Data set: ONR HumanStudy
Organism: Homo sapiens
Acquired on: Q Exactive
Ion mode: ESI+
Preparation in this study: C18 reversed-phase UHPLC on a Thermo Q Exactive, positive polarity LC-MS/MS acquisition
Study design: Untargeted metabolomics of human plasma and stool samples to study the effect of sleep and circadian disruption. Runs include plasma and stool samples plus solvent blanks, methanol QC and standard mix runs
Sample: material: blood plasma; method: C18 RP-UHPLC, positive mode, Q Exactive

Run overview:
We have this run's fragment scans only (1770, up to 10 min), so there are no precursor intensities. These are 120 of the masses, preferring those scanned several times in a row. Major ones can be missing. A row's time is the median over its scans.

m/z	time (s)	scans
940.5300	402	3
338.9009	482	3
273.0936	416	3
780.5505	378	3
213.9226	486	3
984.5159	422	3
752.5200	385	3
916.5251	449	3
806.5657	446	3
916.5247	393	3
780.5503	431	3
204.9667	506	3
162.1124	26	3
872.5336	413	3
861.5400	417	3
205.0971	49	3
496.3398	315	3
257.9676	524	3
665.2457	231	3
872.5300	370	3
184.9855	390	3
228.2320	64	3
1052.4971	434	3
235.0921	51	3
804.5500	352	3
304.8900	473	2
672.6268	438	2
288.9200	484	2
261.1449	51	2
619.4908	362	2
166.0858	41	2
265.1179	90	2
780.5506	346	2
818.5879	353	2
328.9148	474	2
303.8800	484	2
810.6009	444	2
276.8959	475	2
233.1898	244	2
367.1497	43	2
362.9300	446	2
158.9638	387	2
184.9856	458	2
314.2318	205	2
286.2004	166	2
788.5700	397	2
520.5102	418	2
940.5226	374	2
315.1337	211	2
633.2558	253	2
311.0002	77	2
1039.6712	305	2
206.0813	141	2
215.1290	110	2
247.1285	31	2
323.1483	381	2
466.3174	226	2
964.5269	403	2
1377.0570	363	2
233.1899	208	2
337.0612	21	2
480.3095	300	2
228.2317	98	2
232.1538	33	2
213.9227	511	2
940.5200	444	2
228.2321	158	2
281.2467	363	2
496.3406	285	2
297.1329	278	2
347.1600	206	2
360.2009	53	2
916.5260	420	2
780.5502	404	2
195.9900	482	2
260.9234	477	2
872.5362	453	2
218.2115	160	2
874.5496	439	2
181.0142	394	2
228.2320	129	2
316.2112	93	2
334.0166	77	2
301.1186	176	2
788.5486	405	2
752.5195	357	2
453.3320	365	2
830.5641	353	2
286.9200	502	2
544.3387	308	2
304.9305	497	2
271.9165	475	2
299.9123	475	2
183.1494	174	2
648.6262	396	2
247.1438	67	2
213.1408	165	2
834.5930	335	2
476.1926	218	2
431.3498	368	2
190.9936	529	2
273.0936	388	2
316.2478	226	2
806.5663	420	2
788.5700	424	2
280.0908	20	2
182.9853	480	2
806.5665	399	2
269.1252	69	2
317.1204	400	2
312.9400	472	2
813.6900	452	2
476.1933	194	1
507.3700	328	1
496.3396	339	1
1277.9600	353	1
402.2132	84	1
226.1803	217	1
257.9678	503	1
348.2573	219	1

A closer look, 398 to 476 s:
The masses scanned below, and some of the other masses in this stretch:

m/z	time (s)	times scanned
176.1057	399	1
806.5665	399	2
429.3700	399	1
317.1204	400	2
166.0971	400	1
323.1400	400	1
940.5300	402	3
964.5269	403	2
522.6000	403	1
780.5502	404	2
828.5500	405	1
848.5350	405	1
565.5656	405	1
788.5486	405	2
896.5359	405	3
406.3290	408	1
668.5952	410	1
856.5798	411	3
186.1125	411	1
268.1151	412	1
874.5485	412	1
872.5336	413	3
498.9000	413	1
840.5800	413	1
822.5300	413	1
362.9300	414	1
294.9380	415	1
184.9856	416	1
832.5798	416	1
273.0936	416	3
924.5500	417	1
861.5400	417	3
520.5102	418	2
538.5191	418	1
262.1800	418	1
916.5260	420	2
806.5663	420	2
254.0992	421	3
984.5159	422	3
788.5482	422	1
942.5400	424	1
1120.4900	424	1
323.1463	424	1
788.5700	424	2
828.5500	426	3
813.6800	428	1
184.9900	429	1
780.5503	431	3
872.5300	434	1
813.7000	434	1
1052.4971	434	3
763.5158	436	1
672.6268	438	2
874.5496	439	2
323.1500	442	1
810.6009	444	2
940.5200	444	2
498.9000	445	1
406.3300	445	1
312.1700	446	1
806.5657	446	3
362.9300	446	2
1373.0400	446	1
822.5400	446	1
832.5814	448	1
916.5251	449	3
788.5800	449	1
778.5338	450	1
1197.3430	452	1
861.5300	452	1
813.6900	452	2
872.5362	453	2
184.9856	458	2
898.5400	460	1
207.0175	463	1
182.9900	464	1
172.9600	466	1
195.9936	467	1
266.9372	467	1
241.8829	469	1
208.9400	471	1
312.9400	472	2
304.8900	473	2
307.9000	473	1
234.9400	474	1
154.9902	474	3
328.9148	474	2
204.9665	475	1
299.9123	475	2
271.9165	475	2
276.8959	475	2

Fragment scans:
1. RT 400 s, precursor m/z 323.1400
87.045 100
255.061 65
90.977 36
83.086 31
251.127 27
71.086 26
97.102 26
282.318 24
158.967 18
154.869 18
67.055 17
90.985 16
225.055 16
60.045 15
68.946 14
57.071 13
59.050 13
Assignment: Fragments with one fitting formula: 97.102 C7H13+, 87.045 C4H7O2+, 83.086 C6H11+, 71.086 C5H11+, 67.055 C5H7+, 60.045 C2H6NO+, 59.050 C3H7O+, 57.071 C4H9+.

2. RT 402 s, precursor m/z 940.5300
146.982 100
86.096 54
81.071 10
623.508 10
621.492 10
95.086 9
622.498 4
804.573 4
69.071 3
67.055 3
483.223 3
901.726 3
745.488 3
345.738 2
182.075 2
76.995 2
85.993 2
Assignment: Fragments with one fitting formula: 95.086 C7H11+, 86.096 C5H12N+, 81.071 C6H9+.

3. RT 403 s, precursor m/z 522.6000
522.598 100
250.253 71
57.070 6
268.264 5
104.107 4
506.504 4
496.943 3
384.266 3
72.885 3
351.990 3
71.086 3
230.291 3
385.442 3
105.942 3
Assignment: Ion formula probably C36H76N+. A better scan would help confirm this.

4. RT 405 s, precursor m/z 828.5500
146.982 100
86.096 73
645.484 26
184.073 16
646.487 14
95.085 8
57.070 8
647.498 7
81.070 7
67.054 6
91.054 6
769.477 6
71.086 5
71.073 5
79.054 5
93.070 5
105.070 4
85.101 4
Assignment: C46H80NNaO8P+; most likely C46H80NO8P as [M+Na]+. No structure assigned. Confidence 0.83. Likely class: Glycerophospholipids.
Peak formulas, by exact mass:
  57.070 = C4H9+
  67.054 = C5H7+
  71.086 = C5H11+
  79.054 = C6H7+
  81.070 = C6H9+
  85.101 = C6H13+
  86.096 = C5H12N+
  91.054 = C7H7+
  93.070 = C7H9+
  95.085 = C7H11+
  105.070 = C8H9+
  146.982 = C2H5NaO4P+
  769.477 = C43H71NaO8P+

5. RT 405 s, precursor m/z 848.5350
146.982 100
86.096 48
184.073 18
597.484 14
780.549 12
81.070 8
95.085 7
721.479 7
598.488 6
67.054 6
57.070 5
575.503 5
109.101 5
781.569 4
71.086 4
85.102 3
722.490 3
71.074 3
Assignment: Ion formula probably C45H80NNaO10P+. This ion alone may not settle the call. Confidence 0.86.
Peak formulas, by exact mass:
  57.070 = C4H9+
  67.054 = C5H7+
  81.070 = C6H9+
  86.096 = C5H12N+
  95.085 = C7H11+
  109.101 = C8H13+
  146.982 = C2H5NaO4P+

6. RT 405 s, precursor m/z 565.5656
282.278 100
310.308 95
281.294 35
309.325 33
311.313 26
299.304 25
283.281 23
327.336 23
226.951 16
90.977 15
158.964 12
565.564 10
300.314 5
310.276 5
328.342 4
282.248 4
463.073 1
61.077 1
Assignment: [M+H]+ of C36H72N2O2; probably N-[2-(hexadecanoylamino)ethyl]octadecanamide, CCCCCCCCCCCCCCCCCC(=O)NCCNC(=O)CCCCCCCCCCCCCCC or a near isomer. Confidence 0.73. Likely class: Fatty Acyls.
Peak formulas, by exact mass:
  281.294 = C18H37N2+
  282.278 = C18H36NO+
  299.304 = C18H39N2O+
  309.325 = C20H41N2+
  310.308 = C20H40NO+
  327.336 = C20H43N2O+
  565.564 = C36H73N2O2+ (precursor)

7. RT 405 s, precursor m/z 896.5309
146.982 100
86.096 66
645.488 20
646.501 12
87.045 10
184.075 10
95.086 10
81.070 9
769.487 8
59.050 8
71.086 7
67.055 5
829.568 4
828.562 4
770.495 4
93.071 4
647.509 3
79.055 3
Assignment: Fragments with one fitting formula: 95.086 C7H11+, 87.045 C4H7O2+, 86.096 C5H12N+, 81.070 C6H9+, 71.086 C5H11+, 59.050 C3H7O+.

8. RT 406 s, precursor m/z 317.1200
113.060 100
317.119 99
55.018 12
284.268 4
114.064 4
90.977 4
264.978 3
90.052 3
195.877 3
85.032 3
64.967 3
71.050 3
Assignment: Ion formula probably C12H22NaO8+. This ion alone may not settle the call. Confidence 0.73.
Peak formulas, by exact mass:
  55.018 = C3H3O+
  113.060 = C6H9O2+
  317.119 = C12H22NaO8+ (precursor)

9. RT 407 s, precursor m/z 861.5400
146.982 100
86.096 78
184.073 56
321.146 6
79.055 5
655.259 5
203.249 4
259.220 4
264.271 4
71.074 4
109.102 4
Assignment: Fragments with one fitting formula: 86.096 C5H12N+, 79.055 C6H7+.

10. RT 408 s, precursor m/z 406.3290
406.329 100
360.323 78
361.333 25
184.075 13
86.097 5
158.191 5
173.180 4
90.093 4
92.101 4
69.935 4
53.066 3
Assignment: Ion formula probably C25H44NO3+. A better scan would help confirm this.

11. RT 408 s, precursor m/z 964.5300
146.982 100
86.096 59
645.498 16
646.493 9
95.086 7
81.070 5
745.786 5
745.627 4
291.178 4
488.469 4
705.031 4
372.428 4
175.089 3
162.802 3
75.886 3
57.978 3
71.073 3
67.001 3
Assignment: Fragments with one fitting formula: 95.086 C7H11+, 86.096 C5H12N+, 81.070 C6H9+.

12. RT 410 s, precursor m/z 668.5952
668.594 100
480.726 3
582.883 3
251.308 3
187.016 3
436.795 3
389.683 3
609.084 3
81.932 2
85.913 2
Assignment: Composition C42H79NNaO3+; not identified further. This ion alone may not settle the call.

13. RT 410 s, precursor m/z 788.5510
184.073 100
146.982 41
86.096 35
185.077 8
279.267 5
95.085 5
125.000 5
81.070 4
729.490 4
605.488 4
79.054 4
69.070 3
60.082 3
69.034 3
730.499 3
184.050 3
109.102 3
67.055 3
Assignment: Ion formula probably C44H80NNaO7P+. Confidence 0.89. Likely class: Glycerophospholipids.
Peak formulas, by exact mass:
  81.070 = C6H9+
  86.096 = C5H12N+
  95.085 = C7H11+
  146.982 = C2H5NaO4P+

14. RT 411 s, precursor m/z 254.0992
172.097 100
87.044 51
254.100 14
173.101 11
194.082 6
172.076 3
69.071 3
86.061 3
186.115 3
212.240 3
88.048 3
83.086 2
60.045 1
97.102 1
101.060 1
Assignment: Tentatively 2-[acetyl(2-acetyloxyethyl)amino]ethyl acetate, CC(=O)OCCN(CCOC(C)=O)C(C)=O (C10H17NO5, [M+Na]+). Confidence 0.65. Likely class: Carboxylic acids and derivatives.
Candidates for C10H17NO5 [M+Na]+, with the chance of each:
  2-[acetyl(2-acetyloxyethyl)amino]ethyl acetate, CC(=O)OCCN(CCOC(C)=O)C(C)=O, p=65%
  none of these, p=35%
Peak formulas, by exact mass:
  87.044 = C4H7O2+
  172.097 = C8H14NO3+
  194.082 = C10H12NO3+
  254.100 = C10H17NNaO5+ (precursor)

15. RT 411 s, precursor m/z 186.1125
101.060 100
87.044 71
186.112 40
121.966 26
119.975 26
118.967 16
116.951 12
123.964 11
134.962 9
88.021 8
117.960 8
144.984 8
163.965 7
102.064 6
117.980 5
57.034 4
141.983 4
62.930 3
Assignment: Ion formula probably C9H16NO3+. Confidence 0.63.
Peak formulas, by exact mass:
  57.034 = C3H5O+
  87.044 = C4H7O2+
  101.060 = C5H9O2+
  186.112 = C9H16NO3+ (precursor)

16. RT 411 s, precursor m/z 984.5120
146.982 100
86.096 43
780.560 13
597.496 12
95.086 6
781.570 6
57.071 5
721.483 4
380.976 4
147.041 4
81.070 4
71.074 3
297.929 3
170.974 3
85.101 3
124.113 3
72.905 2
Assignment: Fragments with one fitting formula: 95.086 C7H11+, 86.096 C5H12N+.

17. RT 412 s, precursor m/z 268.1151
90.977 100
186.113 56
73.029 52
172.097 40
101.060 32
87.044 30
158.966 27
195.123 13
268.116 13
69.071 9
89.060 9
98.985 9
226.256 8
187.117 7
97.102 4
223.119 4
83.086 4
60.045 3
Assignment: Fragments with one fitting formula: 89.060 C4H9O2+, 87.044 C4H7O2+, 73.029 C3H5O2+, 69.071 C5H9+.

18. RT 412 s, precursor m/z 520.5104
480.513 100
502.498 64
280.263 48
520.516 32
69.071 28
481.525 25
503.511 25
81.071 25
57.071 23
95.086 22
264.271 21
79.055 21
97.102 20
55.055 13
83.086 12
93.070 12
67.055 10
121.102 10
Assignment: Ion formula probably C34H66NO2+. A better scan would help confirm this. Confidence 0.90.
Peak formulas, by exact mass:
  55.055 = C4H7+
  57.071 = C4H9+
  67.055 = C5H7+
  69.071 = C5H9+
  79.055 = C6H7+
  81.071 = C6H9+
  83.086 = C6H11+
  93.070 = C7H9+
  95.086 = C7H11+
  97.102 = C7H13+
  121.102 = C9H13+
  280.263 = C18H34NO+
  502.498 = C34H64NO+

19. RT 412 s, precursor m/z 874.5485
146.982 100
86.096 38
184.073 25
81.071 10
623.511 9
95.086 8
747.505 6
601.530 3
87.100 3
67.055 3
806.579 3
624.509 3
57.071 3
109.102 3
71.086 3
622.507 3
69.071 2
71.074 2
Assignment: Fragments with one fitting formula: 95.086 C7H11+, 86.096 C5H12N+, 81.071 C6H9+.

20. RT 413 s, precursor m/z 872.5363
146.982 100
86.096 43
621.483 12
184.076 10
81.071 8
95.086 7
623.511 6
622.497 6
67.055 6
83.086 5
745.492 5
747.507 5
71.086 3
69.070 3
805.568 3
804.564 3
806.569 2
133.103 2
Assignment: Fragments with one fitting formula: 95.086 C7H11+, 86.096 C5H12N+, 83.086 C6H11+, 81.071 C6H9+, 67.055 C5H7+.

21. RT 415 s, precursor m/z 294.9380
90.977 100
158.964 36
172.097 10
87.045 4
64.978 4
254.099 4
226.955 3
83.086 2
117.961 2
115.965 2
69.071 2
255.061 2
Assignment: Reads as salt cluster ion. Confidence 0.80.

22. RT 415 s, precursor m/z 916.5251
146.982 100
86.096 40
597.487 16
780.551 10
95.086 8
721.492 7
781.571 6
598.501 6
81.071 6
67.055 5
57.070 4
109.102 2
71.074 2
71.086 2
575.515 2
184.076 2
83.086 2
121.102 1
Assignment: Fragments with one fitting formula: 95.086 C7H11+, 86.096 C5H12N+, 81.071 C6H9+.

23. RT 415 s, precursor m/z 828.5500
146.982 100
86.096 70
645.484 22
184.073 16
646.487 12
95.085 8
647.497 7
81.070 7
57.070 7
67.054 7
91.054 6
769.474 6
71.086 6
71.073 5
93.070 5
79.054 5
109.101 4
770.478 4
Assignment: C46H80NNaO8P+; most likely C46H80NO8P as [M+Na]+. No structure assigned. Confidence 0.84. Likely class: Glycerophospholipids.
Peak formulas, by exact mass:
  57.070 = C4H9+
  67.054 = C5H7+
  71.086 = C5H11+
  79.054 = C6H7+
  81.070 = C6H9+
  86.096 = C5H12N+
  91.054 = C7H7+
  93.070 = C7H9+
  95.085 = C7H11+
  146.982 = C2H5NaO4P+
  769.474 = C43H71NaO8P+

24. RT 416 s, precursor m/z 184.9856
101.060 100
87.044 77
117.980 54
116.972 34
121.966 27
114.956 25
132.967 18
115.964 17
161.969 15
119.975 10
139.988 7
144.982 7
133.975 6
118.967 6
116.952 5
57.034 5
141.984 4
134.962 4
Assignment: Reads as inorganic or metal-containing ion. Confidence 0.80.

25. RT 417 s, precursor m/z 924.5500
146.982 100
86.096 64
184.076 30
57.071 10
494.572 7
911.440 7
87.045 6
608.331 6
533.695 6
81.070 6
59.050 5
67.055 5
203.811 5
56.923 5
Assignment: Fragments with one fitting formula: 87.045 C4H7O2+, 86.096 C5H12N+, 81.070 C6H9+, 67.055 C5H7+, 59.050 C3H7O+, 57.071 C4H9+.

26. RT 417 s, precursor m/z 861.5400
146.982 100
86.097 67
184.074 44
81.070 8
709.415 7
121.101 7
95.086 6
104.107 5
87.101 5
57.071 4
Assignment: Fragments with one fitting formula: 121.101 C9H13+, 104.107 C5H14NO+, 95.086 C7H11+, 86.097 C5H12N+, 81.070 C6H9+.

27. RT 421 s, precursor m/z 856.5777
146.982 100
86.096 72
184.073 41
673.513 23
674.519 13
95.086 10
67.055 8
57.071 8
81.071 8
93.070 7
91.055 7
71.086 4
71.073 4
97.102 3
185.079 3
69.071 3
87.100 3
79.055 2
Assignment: A weak lead: PC 40:6, C48H84NO8P, [M+Na]+. Confidence 0.51.
Peak formulas, by exact mass:
  57.071 = C4H9+
  67.055 = C5H7+
  81.071 = C6H9+
  86.096 = C5H12N+
  91.055 = C7H7+
  93.070 = C7H9+
  95.086 = C7H11+
  146.982 = C2H5NaO4P+

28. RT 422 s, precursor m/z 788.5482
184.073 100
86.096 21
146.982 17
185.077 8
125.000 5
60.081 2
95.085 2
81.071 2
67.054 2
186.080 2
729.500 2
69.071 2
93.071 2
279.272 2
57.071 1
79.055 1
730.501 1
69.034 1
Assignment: Probably PS 36:2, C42H78NO10P, as [M+H]+. Confidence 0.85.
Peak formulas, by exact mass:
  86.096 = C5H12N+
  125.000 = C2H6O4P+
  184.073 = C5H15NO4P+

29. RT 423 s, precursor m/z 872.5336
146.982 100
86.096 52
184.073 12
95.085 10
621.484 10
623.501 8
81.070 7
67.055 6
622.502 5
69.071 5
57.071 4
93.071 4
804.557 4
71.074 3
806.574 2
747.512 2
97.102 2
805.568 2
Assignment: Fragments with one fitting formula: 95.085 C7H11+, 86.096 C5H12N+, 81.070 C6H9+, 67.055 C5H7+.

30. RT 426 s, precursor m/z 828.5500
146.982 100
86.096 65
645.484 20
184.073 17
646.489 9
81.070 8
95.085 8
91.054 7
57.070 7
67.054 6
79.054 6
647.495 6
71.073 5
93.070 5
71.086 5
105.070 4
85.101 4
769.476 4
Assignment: C46H80NNaO8P+; most likely C46H80NO8P as [M+Na]+. No structure assigned. Confidence 0.83. Likely class: Glycerophospholipids.
Peak formulas, by exact mass:
  57.070 = C4H9+
  67.054 = C5H7+
  71.086 = C5H11+
  79.054 = C6H7+
  81.070 = C6H9+
  85.101 = C6H13+
  86.096 = C5H12N+
  91.054 = C7H7+
  93.070 = C7H9+
  95.085 = C7H11+
  105.070 = C8H9+
  146.982 = C2H5NaO4P+
  769.476 = C43H71NaO8P+

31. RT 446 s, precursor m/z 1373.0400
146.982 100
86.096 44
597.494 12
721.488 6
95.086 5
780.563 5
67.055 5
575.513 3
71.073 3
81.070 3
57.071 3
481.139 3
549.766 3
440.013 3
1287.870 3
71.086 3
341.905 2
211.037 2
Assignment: Fragments with one fitting formula: 95.086 C7H11+, 86.096 C5H12N+.

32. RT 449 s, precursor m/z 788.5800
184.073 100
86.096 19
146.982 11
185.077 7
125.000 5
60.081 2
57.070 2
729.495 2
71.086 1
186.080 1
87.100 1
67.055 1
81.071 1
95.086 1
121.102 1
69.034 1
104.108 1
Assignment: Ion formula probably C43H83NO9P+.
Peak formulas, by exact mass:
  86.096 = C5H12N+
  125.000 = C2H6O4P+
  184.073 = C5H15NO4P+

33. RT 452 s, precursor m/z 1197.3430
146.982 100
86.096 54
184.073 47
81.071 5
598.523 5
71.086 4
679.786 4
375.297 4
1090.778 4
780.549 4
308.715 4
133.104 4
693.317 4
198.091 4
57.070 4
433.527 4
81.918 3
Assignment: Fragments with one fitting formula: 86.096 C5H12N+, 81.071 C6H9+.

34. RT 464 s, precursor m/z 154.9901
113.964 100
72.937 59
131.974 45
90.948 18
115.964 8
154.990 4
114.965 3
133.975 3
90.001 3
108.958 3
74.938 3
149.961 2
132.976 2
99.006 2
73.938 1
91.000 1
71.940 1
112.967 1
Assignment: Reads as inorganic or metal-containing ion. Confidence 0.80.

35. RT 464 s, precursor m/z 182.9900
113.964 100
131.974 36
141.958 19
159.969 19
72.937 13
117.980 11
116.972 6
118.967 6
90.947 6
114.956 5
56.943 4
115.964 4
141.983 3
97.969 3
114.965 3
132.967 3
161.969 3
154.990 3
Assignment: Reads as inorganic or metal-containing ion. Confidence 0.80.

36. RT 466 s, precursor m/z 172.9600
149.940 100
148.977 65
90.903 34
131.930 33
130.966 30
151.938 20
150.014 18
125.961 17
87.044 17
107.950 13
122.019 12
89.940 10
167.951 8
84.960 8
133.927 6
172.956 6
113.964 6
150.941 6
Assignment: Reads as inorganic or metal-containing ion. Confidence 0.80.

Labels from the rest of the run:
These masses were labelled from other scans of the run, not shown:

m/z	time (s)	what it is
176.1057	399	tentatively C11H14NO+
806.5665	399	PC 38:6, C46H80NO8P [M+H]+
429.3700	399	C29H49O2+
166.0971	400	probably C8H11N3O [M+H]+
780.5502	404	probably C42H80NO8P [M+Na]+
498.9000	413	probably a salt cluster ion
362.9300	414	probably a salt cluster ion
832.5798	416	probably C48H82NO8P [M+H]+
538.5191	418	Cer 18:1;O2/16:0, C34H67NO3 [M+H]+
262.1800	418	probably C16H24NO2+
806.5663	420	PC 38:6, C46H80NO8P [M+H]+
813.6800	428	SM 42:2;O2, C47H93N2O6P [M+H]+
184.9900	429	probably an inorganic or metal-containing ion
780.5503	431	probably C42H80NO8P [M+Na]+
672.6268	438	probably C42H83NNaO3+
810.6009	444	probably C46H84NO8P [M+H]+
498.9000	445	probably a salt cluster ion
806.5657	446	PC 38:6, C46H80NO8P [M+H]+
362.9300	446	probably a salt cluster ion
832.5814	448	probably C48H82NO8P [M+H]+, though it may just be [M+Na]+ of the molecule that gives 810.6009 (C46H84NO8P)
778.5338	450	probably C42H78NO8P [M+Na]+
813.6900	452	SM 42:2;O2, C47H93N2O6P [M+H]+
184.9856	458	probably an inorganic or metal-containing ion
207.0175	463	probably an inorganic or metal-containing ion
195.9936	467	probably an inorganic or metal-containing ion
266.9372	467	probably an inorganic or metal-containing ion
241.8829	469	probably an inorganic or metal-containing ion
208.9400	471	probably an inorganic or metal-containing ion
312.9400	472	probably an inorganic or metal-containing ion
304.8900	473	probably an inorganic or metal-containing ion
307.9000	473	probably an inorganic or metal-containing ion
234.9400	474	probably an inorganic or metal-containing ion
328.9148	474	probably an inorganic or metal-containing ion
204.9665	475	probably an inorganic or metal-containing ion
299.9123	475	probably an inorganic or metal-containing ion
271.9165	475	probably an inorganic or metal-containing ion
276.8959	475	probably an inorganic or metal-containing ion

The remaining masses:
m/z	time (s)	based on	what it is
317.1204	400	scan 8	tentatively C12H22NaO8+
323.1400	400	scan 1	unlabelled
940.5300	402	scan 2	unlabelled
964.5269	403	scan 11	unlabelled
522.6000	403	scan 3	tentatively C36H76N+
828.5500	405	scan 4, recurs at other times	probably C46H80NO8P [M+Na]+ (perhaps background, or a peak's tail)
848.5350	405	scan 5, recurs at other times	tentatively C45H80NNaO10P+ (perhaps background, or a peak's tail)
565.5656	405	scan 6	likely N-[2-(hexadecanoylamino)ethyl]octadecanamide or an isomer, C36H72N2O2 [M+H]+, usually a lab contaminant
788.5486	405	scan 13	tentatively C44H80NNaO7P+
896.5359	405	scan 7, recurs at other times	unlabelled (perhaps background, or a peak's tail)
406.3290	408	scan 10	tentatively C25H44NO3+
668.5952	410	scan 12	probably C42H79NNaO3+
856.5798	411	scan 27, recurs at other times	tentatively PC 40:6, C48H84NO8P [M+Na]+ (perhaps background, or a peak's tail)
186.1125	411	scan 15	tentatively C9H16NO3+
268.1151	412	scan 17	unlabelled
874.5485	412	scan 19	unlabelled
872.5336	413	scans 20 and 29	unlabelled
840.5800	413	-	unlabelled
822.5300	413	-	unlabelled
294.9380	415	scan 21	probably a salt cluster ion
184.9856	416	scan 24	probably an inorganic or metal-containing ion
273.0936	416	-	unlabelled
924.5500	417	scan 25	unlabelled
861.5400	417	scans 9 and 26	unlabelled
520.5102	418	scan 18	tentatively C34H66NO2+
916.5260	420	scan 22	unlabelled
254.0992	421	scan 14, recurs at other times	tentatively 2-[acetyl(2-acetyloxyethyl)amino]ethyl acetate, C10H17NO5 [M+Na]+, usually a lab contaminant (perhaps background, or a peak's tail)
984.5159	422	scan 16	unlabelled
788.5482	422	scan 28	likely PS 36:2, C42H78NO10P [M+H]+
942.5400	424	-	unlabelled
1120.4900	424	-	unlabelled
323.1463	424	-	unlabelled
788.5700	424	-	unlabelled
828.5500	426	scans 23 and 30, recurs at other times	probably C46H80NO8P [M+Na]+ (perhaps background, or a peak's tail)
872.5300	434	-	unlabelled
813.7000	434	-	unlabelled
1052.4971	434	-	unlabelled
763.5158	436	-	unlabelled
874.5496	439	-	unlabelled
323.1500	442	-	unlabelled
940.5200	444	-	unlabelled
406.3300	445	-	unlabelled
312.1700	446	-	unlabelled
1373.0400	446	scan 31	unlabelled
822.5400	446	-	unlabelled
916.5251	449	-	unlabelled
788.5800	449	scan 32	tentatively C43H83NO9P+
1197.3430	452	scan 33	unlabelled
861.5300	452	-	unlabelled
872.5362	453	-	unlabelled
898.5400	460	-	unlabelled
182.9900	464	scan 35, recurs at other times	probably an inorganic or metal-containing ion (perhaps background, or a peak's tail)
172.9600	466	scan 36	probably an inorganic or metal-containing ion
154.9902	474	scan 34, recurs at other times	probably an inorganic or metal-containing ion (perhaps background, or a peak's tail)